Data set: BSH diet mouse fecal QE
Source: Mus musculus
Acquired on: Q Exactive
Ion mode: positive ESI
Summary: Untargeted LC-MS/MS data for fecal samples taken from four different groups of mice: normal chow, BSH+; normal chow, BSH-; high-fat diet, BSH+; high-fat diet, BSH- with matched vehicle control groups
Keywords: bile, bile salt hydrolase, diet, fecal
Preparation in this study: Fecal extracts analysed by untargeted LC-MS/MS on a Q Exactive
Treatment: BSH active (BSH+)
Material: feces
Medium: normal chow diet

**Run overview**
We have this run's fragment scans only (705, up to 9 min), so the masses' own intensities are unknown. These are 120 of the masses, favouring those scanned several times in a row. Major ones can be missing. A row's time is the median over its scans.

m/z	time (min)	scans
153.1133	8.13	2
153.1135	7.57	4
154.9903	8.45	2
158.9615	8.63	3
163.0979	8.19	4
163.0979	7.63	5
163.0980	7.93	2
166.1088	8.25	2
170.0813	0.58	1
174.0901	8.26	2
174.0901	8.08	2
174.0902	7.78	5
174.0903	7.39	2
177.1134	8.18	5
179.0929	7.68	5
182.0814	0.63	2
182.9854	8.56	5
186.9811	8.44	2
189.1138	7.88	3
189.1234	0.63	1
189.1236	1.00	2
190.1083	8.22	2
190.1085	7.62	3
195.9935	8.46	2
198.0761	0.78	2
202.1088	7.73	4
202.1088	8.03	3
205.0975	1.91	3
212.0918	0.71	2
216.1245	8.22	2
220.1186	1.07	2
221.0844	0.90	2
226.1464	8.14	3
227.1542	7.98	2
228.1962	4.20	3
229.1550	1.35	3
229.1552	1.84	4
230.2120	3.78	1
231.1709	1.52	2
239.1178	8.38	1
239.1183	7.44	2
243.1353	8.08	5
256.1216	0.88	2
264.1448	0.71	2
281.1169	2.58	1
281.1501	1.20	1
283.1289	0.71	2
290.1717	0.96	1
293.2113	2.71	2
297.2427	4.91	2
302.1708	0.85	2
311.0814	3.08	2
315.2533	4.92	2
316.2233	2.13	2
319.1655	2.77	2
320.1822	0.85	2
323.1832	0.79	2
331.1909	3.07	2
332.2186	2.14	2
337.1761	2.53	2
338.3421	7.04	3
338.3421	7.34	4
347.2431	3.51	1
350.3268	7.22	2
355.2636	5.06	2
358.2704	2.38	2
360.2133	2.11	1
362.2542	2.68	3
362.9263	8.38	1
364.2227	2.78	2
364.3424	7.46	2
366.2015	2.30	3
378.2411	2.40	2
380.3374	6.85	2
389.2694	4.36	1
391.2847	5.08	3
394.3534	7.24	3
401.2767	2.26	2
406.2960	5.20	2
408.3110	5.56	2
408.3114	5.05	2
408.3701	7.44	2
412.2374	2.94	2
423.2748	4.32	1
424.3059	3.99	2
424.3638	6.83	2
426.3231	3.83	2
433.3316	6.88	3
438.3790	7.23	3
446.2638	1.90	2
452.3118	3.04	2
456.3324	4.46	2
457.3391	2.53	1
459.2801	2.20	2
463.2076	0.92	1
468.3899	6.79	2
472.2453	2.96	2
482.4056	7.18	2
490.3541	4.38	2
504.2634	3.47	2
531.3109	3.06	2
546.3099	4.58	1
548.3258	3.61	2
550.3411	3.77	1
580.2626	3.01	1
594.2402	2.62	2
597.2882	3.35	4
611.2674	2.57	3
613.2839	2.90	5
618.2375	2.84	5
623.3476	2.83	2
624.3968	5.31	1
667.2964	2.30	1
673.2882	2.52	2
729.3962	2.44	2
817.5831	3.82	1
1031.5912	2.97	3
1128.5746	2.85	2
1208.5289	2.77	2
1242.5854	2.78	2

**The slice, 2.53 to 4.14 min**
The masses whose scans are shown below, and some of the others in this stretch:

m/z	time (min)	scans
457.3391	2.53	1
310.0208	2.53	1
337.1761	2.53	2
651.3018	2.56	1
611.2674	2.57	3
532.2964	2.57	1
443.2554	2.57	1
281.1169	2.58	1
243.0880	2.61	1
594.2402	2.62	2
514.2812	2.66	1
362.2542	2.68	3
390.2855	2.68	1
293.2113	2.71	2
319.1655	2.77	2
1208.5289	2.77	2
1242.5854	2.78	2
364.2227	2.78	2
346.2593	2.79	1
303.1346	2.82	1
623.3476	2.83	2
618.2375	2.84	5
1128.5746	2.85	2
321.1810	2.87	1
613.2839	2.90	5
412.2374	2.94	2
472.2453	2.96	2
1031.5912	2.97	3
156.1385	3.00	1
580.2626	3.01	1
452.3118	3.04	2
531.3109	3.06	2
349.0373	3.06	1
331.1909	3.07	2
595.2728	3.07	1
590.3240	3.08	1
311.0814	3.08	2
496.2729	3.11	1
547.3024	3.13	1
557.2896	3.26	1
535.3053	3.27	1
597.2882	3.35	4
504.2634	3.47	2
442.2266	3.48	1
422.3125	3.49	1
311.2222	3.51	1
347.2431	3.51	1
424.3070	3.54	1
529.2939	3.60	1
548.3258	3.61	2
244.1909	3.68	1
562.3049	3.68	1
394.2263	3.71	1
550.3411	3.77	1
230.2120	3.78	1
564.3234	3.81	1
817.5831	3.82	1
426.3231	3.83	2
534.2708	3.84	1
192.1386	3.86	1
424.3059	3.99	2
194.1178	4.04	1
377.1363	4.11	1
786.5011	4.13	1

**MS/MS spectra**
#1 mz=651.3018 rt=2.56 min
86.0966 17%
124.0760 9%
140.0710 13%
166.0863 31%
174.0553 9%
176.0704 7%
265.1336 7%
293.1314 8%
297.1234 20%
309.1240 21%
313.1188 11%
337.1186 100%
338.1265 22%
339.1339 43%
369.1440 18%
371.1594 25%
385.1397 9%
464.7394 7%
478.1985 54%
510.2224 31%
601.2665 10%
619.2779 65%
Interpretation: C34H43N4O9+; most likely C34H42N4O9 as [M+H]+. No structure assigned. Confidence 0.77. Likely class: Tetrapyrroles and derivatives.
Ranked candidates for C34H42N4O9 [M+H]+:
0.06 COC(=O)C1C(=O)c2c([nH]c(CC3NC(=O)C(C)=C3CCO)c2C)C1c1[nH]c(CC2NC(=O)C(CCO)=C2C)c(C)c1CCC(=O)O (in silico)
0.04 COC(=O)C1C(=O)c2c([nH]c(Cc3[nH]c(C=O)c(C)c3CCO)c2C)C1c1[nH]c(CC2NC(=O)C(CO)C2C)c(C)c1CCC(=O)O (in silico)
0.90 not listed
Peak assignments:
619.2779 C33H39N4O8+ (CH4O lost)
601.2665 C33H37N4O7+
510.2224 C27H32N3O7+
478.1985 C26H28N3O6+
385.1397 C20H21N2O6+
371.1594 C20H23N2O5+
369.1440 C20H21N2O5+
339.1339 C19H19N2O4+
338.1265 C19H18N2O4+•
337.1186 C19H17N2O4+
313.1188 C17H17N2O4+
309.1240 C18H17N2O3+
297.1234 C17H17N2O3+
265.1336 C17H17N2O+
176.0704 C10H10NO2+
174.0553 C10H8NO2+
166.0863 C9H12NO2+
140.0710 C7H10NO2+
124.0760 C7H10NO+
86.0966 C5H12N+

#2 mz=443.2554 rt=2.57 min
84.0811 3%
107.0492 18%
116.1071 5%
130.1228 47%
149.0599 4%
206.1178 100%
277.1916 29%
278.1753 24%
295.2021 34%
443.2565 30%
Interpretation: C25H35N2O5+; most likely C25H34N2O5 as [M+H]+. No structure assigned. Confidence 0.81.
Ranked candidates for C25H34N2O5 [M+H]+:
0.18 O=C(CCc1ccc(O)cc1)NCCCN(CCCCO)C(=O)CCc1ccc(O)cc1 (in silico)
0.82 not listed
Peak assignments:
443.2565 C25H35N2O5+ precursor
295.2021 C16H27N2O3+
278.1753 C16H24NO3+
277.1916 C16H25N2O2+
206.1178 C12H16NO2+
149.0599 C9H9O2+
130.1228 C7H16NO+
116.1071 C6H14NO+
107.0492 C7H7O+

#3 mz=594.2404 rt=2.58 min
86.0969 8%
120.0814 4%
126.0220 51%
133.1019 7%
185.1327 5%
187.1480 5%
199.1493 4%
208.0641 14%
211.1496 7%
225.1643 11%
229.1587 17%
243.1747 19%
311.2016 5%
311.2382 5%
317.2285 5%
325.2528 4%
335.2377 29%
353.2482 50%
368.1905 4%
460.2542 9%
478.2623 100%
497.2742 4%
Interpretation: C26H44NO10S2+; most likely C26H43NO10S2 as [M+H]+. No structure assigned. Confidence 0.89. Likely class: Steroids and steroid derivatives.
Ranked candidates for C26H43NO10S2 [M+H]+:
0.08 CC(CCC(=O)NCCS(=O)(=O)O)C1CCC2C3C(OS(=O)(=O)O)CC4CC(=O)CCC4(C)C3CC(O)C12C (in silico)
0.07 CC(CCC(=O)NCCS(=O)(=O)O)C1CCC2C3C(O)C=C4CC(OS(=O)(=O)O)CCC4(C)C3CC(O)C12C
0.06 CC(CCC(=O)NCCS(=O)(=O)O)C1CCC2C3C(O)CC4CC(=O)CCC4(C)C3CC(OS(=O)(=O)O)C12C (in silico)
0.79 not listed
Peak assignments:
368.1905 C19H30NO4S+
353.2482 C24H33O2+
335.2377 C24H31O+
311.2382 C22H31O+
311.2016 C21H27O2+
243.1747 C17H23O+
229.1587 C16H21O+
225.1643 C17H21+
208.0641 C7H14NO4S+
187.1480 C14H19+
185.1327 C14H17+
133.1019 C10H13+
126.0220 C2H8NO3S+
120.0814 C8H10N+
86.0969 C5H12N+

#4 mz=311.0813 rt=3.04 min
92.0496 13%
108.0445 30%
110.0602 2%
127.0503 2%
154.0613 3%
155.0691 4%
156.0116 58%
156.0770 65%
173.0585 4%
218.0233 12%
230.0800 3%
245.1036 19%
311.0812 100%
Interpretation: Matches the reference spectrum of Sulfadimethoxine. Formula C12H14N4O4S, ion [M+H]+, structure COc1cc(NS(=O)(=O)c2ccc(N)cc2)nc(OC)n1.
Peak assignments:
311.0812 C12H15N4O4S+ precursor
245.1036 C12H13N4O2+ (H2O2S lost)
218.0233 C6H8N3O4S+ (*S(=O)(=O)Nc1cc(OC)nc(OC)n1)
156.0770 C6H10N3O2+ (*Nc1cc(OC)nc(OC)n1)
156.0116 C6H6NO2S+ (*S(=O)(=O)c1ccc(N)cc1)
154.0613 C6H8N3O2+ (*Nc1cc(OC)nc(OC)n1)
127.0503 C5H7N2O2+
110.0602 C6H8NO+
108.0445 C6H6NO+
92.0496 C6H6N+ (*c1ccc(N)cc1)

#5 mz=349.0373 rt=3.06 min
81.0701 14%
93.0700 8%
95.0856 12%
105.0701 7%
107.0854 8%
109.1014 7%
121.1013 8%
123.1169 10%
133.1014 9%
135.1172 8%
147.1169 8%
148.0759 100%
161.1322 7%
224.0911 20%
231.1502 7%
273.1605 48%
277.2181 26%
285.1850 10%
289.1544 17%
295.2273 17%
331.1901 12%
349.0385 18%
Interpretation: Appears at about the same time as scan 4, and together they fit one molecule, C12H14N4O4S, as [M+H]+ there and [M+K]+ here. [M+K]+ of C12H14N4O4S, probably Sulfadimethoxine, COc1cc(NS(=O)(=O)c2ccc(N)cc2)nc(OC)n1. Another ion of the same compound would help confirm this. Confidence 0.72.
Peak assignments:
349.0385 C12H14KN4O4S+ precursor
148.0759 C9H10NO+
133.1014 C10H13+
121.1013 C9H13+
109.1014 C8H13+
107.0854 C8H11+
105.0701 C8H9+
95.0856 C7H11+
93.0700 C7H9+
81.0701 C6H9+

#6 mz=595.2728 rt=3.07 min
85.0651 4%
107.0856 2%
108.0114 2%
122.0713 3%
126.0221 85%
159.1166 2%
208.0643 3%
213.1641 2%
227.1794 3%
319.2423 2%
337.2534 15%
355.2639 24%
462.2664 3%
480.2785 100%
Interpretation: C26H47N2O9S2+; most likely C26H43NO9S2 as [M+NH4]+. No structure assigned. Confidence 0.94. Likely class: Steroids and steroid derivatives.
Ranked candidates for C26H43NO9S2 [M+NH4]+:
0.19 CC(CCC(=O)NCCS(=O)(=O)O)C1CCC2C3C(OS(=O)(=O)O)CC4CC(=O)CCC4(C)C3CCC12C (in silico)
0.81 not listed
Peak assignments:
355.2639 C24H35O2+
126.0221 C2H8NO3S+
85.0651 C5H9O+

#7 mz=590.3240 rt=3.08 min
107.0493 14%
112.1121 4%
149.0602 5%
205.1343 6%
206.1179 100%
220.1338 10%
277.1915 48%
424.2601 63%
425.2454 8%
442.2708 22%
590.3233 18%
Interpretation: C34H44N3O6+; most likely C34H43N3O6 as [M+H]+. No structure assigned. A better scan would help confirm this. Confidence 0.85.
Ranked candidates for C34H43N3O6 [M+H]+:
0.16 O=C(CCc1ccc(O)cc1)NCCCCN(CCCNC(=O)CCc1ccc(O)cc1)C(=O)CCc1ccc(O)cc1 (in silico)
0.84 not listed
Peak assignments:
590.3233 C34H44N3O6+ precursor
442.2708 C25H36N3O4+
425.2454 C25H33N2O4+
424.2601 C25H34N3O3+
277.1915 C16H25N2O2+
220.1338 C13H18NO2+
206.1179 C12H16NO2+
205.1343 C12H17N2O+
149.0602 C9H9O2+
107.0493 C7H7O+

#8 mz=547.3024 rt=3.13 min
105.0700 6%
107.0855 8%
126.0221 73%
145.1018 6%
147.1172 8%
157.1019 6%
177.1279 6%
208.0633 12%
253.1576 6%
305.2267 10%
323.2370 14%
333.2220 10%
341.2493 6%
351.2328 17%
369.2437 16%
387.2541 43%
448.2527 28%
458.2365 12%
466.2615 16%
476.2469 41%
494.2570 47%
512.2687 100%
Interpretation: Ion formula probably C26H47N2O8S+. Confidence 0.69.
Peak assignments:
512.2687 C26H42NO7S+ (H2O + NH3 lost)
494.2570 C26H40NO6S+ (2 H2O + NH3 lost)
476.2469 C26H38NO5S+
466.2615 C25H40NO5S+
458.2365 C26H36NO4S+
448.2527 C25H38NO4S+
387.2541 C24H35O4+
341.2493 C23H33O2+
253.1576 C10H25N2O3S+
177.1279 C12H17O+
157.1019 C12H13+
147.1172 C11H15+
145.1018 C11H13+
126.0221 C2H8NO3S+
107.0855 C8H11+
105.0700 C8H9+

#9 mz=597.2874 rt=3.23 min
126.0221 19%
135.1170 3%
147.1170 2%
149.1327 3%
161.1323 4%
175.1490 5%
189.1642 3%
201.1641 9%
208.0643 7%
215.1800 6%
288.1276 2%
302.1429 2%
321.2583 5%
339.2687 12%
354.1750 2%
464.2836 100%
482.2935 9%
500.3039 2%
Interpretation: The ion is C26H49N2O9S2+.

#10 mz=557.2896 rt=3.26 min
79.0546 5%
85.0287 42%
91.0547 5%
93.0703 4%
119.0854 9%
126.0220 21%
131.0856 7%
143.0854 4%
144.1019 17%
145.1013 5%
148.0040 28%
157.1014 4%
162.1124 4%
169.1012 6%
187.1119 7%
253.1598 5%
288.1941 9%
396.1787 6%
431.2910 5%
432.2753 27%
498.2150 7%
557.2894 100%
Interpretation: C25H46N2NaO8S+; most likely C25H46N2O8S as [M+Na]+. No structure assigned. Another ion of the same compound would help confirm this. Confidence 0.75.
Peak assignments:
557.2894 C25H46N2NaO8S+ precursor
498.2150 C22H37NNaO8S+ (C3H9N lost)
432.2753 C20H43NNaO5S+
288.1941 C16H27NNaO2+
187.1119 C13H15O+
169.1012 C13H13+
162.1124 C7H16NO3+
157.1014 C12H13+
145.1013 C11H13+
144.1019 C7H14NO2+
143.0854 C11H11+
131.0856 C10H11+
126.0220 C2H8NO3S+
119.0854 C9H11+
93.0703 C7H9+
91.0547 C7H7+
85.0287 C4H5O2+
79.0546 C6H7+

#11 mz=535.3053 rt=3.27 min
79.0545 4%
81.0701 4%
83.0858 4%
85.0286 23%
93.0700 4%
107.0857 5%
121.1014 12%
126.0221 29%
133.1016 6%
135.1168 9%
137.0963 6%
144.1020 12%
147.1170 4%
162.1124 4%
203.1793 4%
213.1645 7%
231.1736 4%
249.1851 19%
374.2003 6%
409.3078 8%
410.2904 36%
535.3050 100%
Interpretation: C25H47N2O8S+; most likely C25H46N2O8S as [M+H]+. No structure assigned. Confidence 0.82.
Ranked candidates for C25H46N2O8S [M+H]+:
0.18 C[N+](C)(C)CC(CC(=O)[O-])OC(=O)CCCCCCCC=CCCCCCC(=O)NCCS(=O)(=O)O (in silico)
0.82 not listed
Peak assignments:
535.3050 C25H47N2O8S+ precursor
410.2904 C23H40NO5+
409.3078 C23H41N2O4+
374.2003 C18H32NO5S+
249.1851 C16H25O2+
213.1645 C16H21+
203.1793 C15H23+
162.1124 C7H16NO3+
147.1170 C11H15+
144.1020 C7H14NO2+
137.0963 C9H13O+
135.1168 C10H15+
133.1016 C10H13+
126.0221 C2H8NO3S+
121.1014 C9H13+
107.0857 C8H11+
93.0700 C7H9+
85.0286 C4H5O2+
83.0858 C6H11+
81.0701 C6H9+
79.0545 C6H7+

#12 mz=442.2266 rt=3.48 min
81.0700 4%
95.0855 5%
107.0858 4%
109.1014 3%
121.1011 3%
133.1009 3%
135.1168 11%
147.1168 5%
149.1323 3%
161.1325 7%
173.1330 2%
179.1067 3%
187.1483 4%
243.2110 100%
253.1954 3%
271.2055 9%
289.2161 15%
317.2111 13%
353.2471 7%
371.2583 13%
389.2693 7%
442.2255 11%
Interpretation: Ion formula probably C22H36NO6S+. Confidence 0.65.
Peak assignments:
442.2255 C22H36NO6S+ precursor
317.2111 C20H29O3+
289.2161 C19H29O2+
271.2055 C19H27O+
243.2110 C18H27+
161.1325 C12H17+
147.1168 C11H15+
135.1168 C10H15+
107.0858 C8H11+
95.0855 C7H11+

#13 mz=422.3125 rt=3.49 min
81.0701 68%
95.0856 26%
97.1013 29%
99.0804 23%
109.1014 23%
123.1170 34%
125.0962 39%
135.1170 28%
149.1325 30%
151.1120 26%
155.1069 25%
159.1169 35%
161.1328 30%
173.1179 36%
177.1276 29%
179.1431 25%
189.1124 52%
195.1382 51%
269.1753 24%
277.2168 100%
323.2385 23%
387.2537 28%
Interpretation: Probably MG 18:1;O3, C21H40O7, as [M+NH4]+. Confidence 0.81.
Peak assignments:
277.2168 C18H29O2+
195.1382 C12H19O2+
189.1124 C9H17O4+
179.1431 C12H19O+
177.1276 C12H17O+
173.1179 C9H17O3+
161.1328 C12H17+
159.1169 C12H15+
155.1069 C9H15O2+
151.1120 C10H15O+
149.1325 C11H17+
135.1170 C10H15+
125.0962 C8H13O+
123.1170 C9H15+
109.1014 C8H13+
99.0804 C6H11O+
97.1013 C7H13+
95.0856 C7H11+
81.0701 C6H9+

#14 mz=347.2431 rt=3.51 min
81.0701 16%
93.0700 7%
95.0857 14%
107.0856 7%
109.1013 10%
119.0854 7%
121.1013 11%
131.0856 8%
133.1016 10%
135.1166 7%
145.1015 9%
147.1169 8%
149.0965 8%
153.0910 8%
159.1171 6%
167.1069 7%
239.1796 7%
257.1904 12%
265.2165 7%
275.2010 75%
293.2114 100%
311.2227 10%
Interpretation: C18H35O6+; most likely C18H34O6 as [M+H]+. No structure assigned. Confidence 0.99. Likely class: Fatty Acyls.
Peak assignments:
311.2227 C18H31O4+ (2 H2O lost)
293.2114 C18H29O3+ (3 H2O lost)
275.2010 C18H27O2+
265.2165 C17H29O2+
257.1904 C18H25O+
167.1069 C10H15O2+
159.1171 C12H15+
153.0910 C9H13O2+
149.0965 C10H13O+
147.1169 C11H15+
145.1015 C11H13+
135.1166 C10H15+
133.1016 C10H13+
131.0856 C10H11+
121.1013 C9H13+
119.0854 C9H11+
109.1013 C8H13+
107.0856 C8H11+
95.0857 C7H11+
93.0700 C7H9+
81.0701 C6H9+

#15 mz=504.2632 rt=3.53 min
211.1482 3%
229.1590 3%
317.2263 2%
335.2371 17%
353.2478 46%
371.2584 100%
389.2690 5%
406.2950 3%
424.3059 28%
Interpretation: Ion formula probably C24H42NO8S+.

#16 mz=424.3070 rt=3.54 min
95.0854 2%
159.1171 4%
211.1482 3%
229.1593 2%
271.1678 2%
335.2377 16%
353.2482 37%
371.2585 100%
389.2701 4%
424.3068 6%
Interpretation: [M+NH4]+ of C24H38O5; best candidate, uncertain: 3-Dehydrocholic acid, CC(CCC(=O)O)C1CCC2C3C(O)CC4CC(=O)CCC4(C)C3CC(O)C12C. Confidence 0.55. Likely class: Steroids and steroid derivatives.
Ranked candidates for C24H38O5 [M+NH4]+:
0.55 3-Dehydrocholic acid, CC(CCC(=O)O)C1CCC2C3C(O)CC4CC(=O)CCC4(C)C3CC(O)C12C
0.45 not listed
Peak assignments:
424.3068 C24H42NO5+ precursor
389.2701 C24H37O4+ (H2O + NH3 lost)
371.2585 C24H35O3+ (2 H2O + NH3 lost)
353.2482 C24H33O2+
335.2377 C24H31O+

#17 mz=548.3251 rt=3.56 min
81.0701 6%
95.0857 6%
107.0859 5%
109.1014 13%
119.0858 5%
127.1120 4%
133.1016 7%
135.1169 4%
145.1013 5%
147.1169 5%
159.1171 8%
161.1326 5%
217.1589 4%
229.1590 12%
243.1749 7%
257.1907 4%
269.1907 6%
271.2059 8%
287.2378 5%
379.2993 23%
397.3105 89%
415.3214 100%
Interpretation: C27H50NO8S+; most likely C27H46O8S as [M+NH4]+. No structure assigned.

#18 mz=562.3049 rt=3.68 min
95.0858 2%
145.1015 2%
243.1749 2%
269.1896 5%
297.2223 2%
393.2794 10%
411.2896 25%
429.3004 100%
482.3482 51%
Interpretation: Ion formula probably C27H48NO9S+.

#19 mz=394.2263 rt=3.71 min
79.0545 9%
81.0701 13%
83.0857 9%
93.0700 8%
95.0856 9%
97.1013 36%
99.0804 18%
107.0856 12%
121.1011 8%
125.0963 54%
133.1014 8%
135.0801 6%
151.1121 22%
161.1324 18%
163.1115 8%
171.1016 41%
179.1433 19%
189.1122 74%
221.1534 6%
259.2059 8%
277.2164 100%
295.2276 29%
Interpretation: Fragments with one fitting formula: 171.1016 C9H15O3+, 161.1324 C12H17+, 151.1121 C10H15O+, 133.1014 C10H13+, 125.0963 C8H13O+, 121.1011 C9H13+, 107.0856 C8H11+, 99.0804 C6H11O+, 97.1013 C7H13+, 95.0856 C7H11+, 93.0700 C7H9+, 83.0857 C6H11+, 81.0701 C6H9+, 79.0545 C6H7+. Formula candidates: C18H36NO6S+, score 0.23.

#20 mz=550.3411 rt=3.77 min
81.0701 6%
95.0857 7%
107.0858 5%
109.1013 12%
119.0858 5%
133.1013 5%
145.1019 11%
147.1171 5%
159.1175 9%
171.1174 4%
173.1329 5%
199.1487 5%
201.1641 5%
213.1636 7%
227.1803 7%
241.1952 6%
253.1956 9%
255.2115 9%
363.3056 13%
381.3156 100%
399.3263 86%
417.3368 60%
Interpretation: C27H52NO8S+; most likely C27H48O8S as [M+NH4]+. No structure assigned.

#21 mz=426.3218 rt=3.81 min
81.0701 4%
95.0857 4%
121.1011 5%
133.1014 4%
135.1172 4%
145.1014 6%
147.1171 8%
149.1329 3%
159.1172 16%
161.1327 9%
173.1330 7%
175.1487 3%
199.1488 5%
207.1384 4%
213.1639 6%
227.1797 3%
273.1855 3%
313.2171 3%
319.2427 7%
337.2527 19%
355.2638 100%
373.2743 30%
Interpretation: [M+NH4]+ of C24H40O5, probably Muricholic acid, CC(CCC(=O)O)C1CCC2C3C(O)C(O)C4CC(O)CCC4(C)C3CCC12C. Confidence 0.73. Likely class: Steroids and steroid derivatives.
Ranked candidates for C24H40O5 [M+NH4]+:
0.73 Muricholic acid, CC(CCC(=O)O)C1CCC2C3C(O)C(O)C4CC(O)CCC4(C)C3CCC12C
0.05 CC(CCC(=O)O)C1CCC2C3C(O)CC4CC(O)CCC4(C)C3C(O)CC12C
0.22 not listed
Peak assignments:
373.2743 C24H37O3+ (2 H2O + NH3 lost)
355.2638 C24H35O2+
337.2527 C24H33O+
213.1639 C16H21+
199.1488 C15H19+
173.1330 C13H17+
161.1327 C12H17+
159.1172 C12H15+
147.1171 C11H15+
145.1014 C11H13+
135.1172 C10H15+
133.1014 C10H13+
121.1011 C9H13+
95.0857 C7H11+
81.0701 C6H9+

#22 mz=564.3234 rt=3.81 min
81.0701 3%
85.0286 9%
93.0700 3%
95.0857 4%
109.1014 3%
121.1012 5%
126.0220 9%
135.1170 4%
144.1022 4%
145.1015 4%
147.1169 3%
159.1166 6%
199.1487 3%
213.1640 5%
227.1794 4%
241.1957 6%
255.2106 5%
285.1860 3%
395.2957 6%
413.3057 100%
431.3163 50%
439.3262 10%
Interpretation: C27H50NO9S+; most likely C27H46O9S as [M+NH4]+. No structure assigned.

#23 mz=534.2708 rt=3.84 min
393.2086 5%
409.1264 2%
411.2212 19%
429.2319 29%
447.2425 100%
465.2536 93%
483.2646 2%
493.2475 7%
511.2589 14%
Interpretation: Formula candidates: C23H45NNaO9S+, score 0.13.

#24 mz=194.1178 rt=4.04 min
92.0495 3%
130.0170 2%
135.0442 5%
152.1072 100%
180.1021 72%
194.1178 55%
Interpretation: [M+H]+ of C11H15NO2; best candidate, uncertain: fusaric acid methyl ester, CCCCc1ccc(C(=O)OC)nc1. Confidence 0.55.
Ranked candidates for C11H15NO2 [M+H]+:
0.55 fusaric acid methyl ester, CCCCc1ccc(C(=O)OC)nc1
0.45 not listed
Peak assignments:
194.1178 C11H16NO2+ precursor
180.1021 C10H14NO2+ (CH2 lost)
152.1072 C9H14NO+ (C2H2O lost)
135.0442 C8H7O2+ (C3H9N lost)

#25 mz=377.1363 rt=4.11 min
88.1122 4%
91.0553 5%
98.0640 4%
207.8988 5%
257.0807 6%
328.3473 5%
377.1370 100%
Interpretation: C21H22NaO5+; most likely C21H22O5 as [M+Na]+. No structure assigned.

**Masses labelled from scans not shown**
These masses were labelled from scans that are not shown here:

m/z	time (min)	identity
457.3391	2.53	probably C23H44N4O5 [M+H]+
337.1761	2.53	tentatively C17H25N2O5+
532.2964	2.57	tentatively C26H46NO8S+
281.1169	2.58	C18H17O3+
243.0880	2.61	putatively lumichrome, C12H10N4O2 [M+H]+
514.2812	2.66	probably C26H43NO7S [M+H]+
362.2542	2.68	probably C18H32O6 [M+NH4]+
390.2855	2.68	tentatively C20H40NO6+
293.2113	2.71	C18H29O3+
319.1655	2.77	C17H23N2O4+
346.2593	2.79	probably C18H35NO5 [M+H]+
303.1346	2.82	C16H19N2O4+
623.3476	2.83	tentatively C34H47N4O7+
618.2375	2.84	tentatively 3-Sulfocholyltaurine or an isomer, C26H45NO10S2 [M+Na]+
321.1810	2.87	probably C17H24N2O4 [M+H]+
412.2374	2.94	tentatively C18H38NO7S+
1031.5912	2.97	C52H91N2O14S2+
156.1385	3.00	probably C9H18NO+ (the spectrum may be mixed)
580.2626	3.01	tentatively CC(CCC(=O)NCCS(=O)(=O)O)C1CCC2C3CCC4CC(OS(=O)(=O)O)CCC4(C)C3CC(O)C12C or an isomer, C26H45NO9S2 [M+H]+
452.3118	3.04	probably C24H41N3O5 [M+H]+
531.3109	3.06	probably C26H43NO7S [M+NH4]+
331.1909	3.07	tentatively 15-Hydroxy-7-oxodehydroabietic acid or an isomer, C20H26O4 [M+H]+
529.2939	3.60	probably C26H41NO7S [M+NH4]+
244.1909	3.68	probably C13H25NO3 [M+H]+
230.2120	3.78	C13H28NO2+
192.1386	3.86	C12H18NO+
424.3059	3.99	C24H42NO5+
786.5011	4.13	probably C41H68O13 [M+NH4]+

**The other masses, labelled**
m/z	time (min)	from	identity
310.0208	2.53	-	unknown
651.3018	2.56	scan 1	probably C34H42N4O9 [M+H]+
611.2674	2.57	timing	probably [M+NH4]+ of the molecule that gives 594.2402 (C26H43NO10S2)
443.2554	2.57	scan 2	probably C25H34N2O5 [M+H]+
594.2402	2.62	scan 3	probably C26H43NO10S2 [M+H]+
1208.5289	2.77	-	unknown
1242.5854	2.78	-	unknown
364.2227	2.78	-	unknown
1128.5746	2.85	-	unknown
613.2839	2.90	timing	probably [M+NH4]+ of the molecule that gives 618.2375 (tentatively 3-Sulfocholyltaurine or an isomer)
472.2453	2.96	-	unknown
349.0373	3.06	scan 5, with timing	probably [M+K]+ of the molecule that gives 311.0814 (putatively Sulfadimethoxine), often an added standard
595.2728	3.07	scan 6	probably C26H43NO9S2 [M+NH4]+
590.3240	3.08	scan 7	probably C34H43N3O6 [M+H]+
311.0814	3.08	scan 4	putatively Sulfadimethoxine, C12H14N4O4S [M+H]+, often an added standard
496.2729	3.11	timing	probably [M+H-H2O]+ of the molecule that gives 531.3109 (C26H43NO7S)
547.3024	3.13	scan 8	tentatively C26H47N2O8S+
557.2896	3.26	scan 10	probably C25H46N2O8S [M+Na]+
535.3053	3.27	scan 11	probably C25H46N2O8S [M+H]+
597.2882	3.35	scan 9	probably C26H49N2O9S2+
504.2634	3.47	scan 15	tentatively C24H42NO8S+
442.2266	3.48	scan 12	tentatively C22H36NO6S+
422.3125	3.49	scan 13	likely MG 18:1;O3, C21H40O7 [M+NH4]+
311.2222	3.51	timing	probably [M+H-2H2O]+ of the molecule that gives 347.2431 (C18H34O6)
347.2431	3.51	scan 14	probably C18H34O6 [M+H]+
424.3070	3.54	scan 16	tentatively 3-Dehydrocholic acid, C24H38O5 [M+NH4]+
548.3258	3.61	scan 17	probably C27H46O8S [M+NH4]+
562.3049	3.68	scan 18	tentatively C27H48NO9S+
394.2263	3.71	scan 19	unknown
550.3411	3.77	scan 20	probably C27H48O8S [M+NH4]+
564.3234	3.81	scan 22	probably C27H46O9S [M+NH4]+
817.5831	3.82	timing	probably [2M+H]+ of the molecule that gives 426.3231 (likely Muricholic acid)
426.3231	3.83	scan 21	likely Muricholic acid, C24H40O5 [M+NH4]+
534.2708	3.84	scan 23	unknown
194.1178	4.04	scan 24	tentatively fusaric acid methyl ester, C11H15NO2 [M+H]+
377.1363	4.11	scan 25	probably C21H22O5 [M+Na]+

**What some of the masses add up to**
- At 2.62 min, 2 masses probably come from one molecule, C26H43NO10S2: 594.2402 [M+H]+ and 611.2674 [M+NH4]+.
- At 2.84 min, 2 masses probably come from one molecule, tentatively 3-Sulfocholyltaurine or an isomer (C26H45NO10S2): 618.2375 [M+Na]+ and 613.2839 [M+NH4]+.
- At 3.06 min, 2 masses probably come from one molecule, C26H43NO7S: 531.3109 [M+NH4]+ and 496.2729 [M+H-H2O]+.
- At 3.08 min, 2 masses probably come from one molecule, putatively Sulfadimethoxine (C12H14N4O4S), often an added standard: 311.0814 [M+H]+ and 349.0373 [M+K]+.
- At 3.51 min, 2 masses probably come from one molecule, C18H34O6: 347.2431 [M+H]+ and 311.2222 [M+H-2H2O]+.
- At 3.83 min, 2 masses probably come from one molecule, likely Muricholic acid (C24H40O5): 426.3231 [M+NH4]+ and 817.5831 [2M+H]+.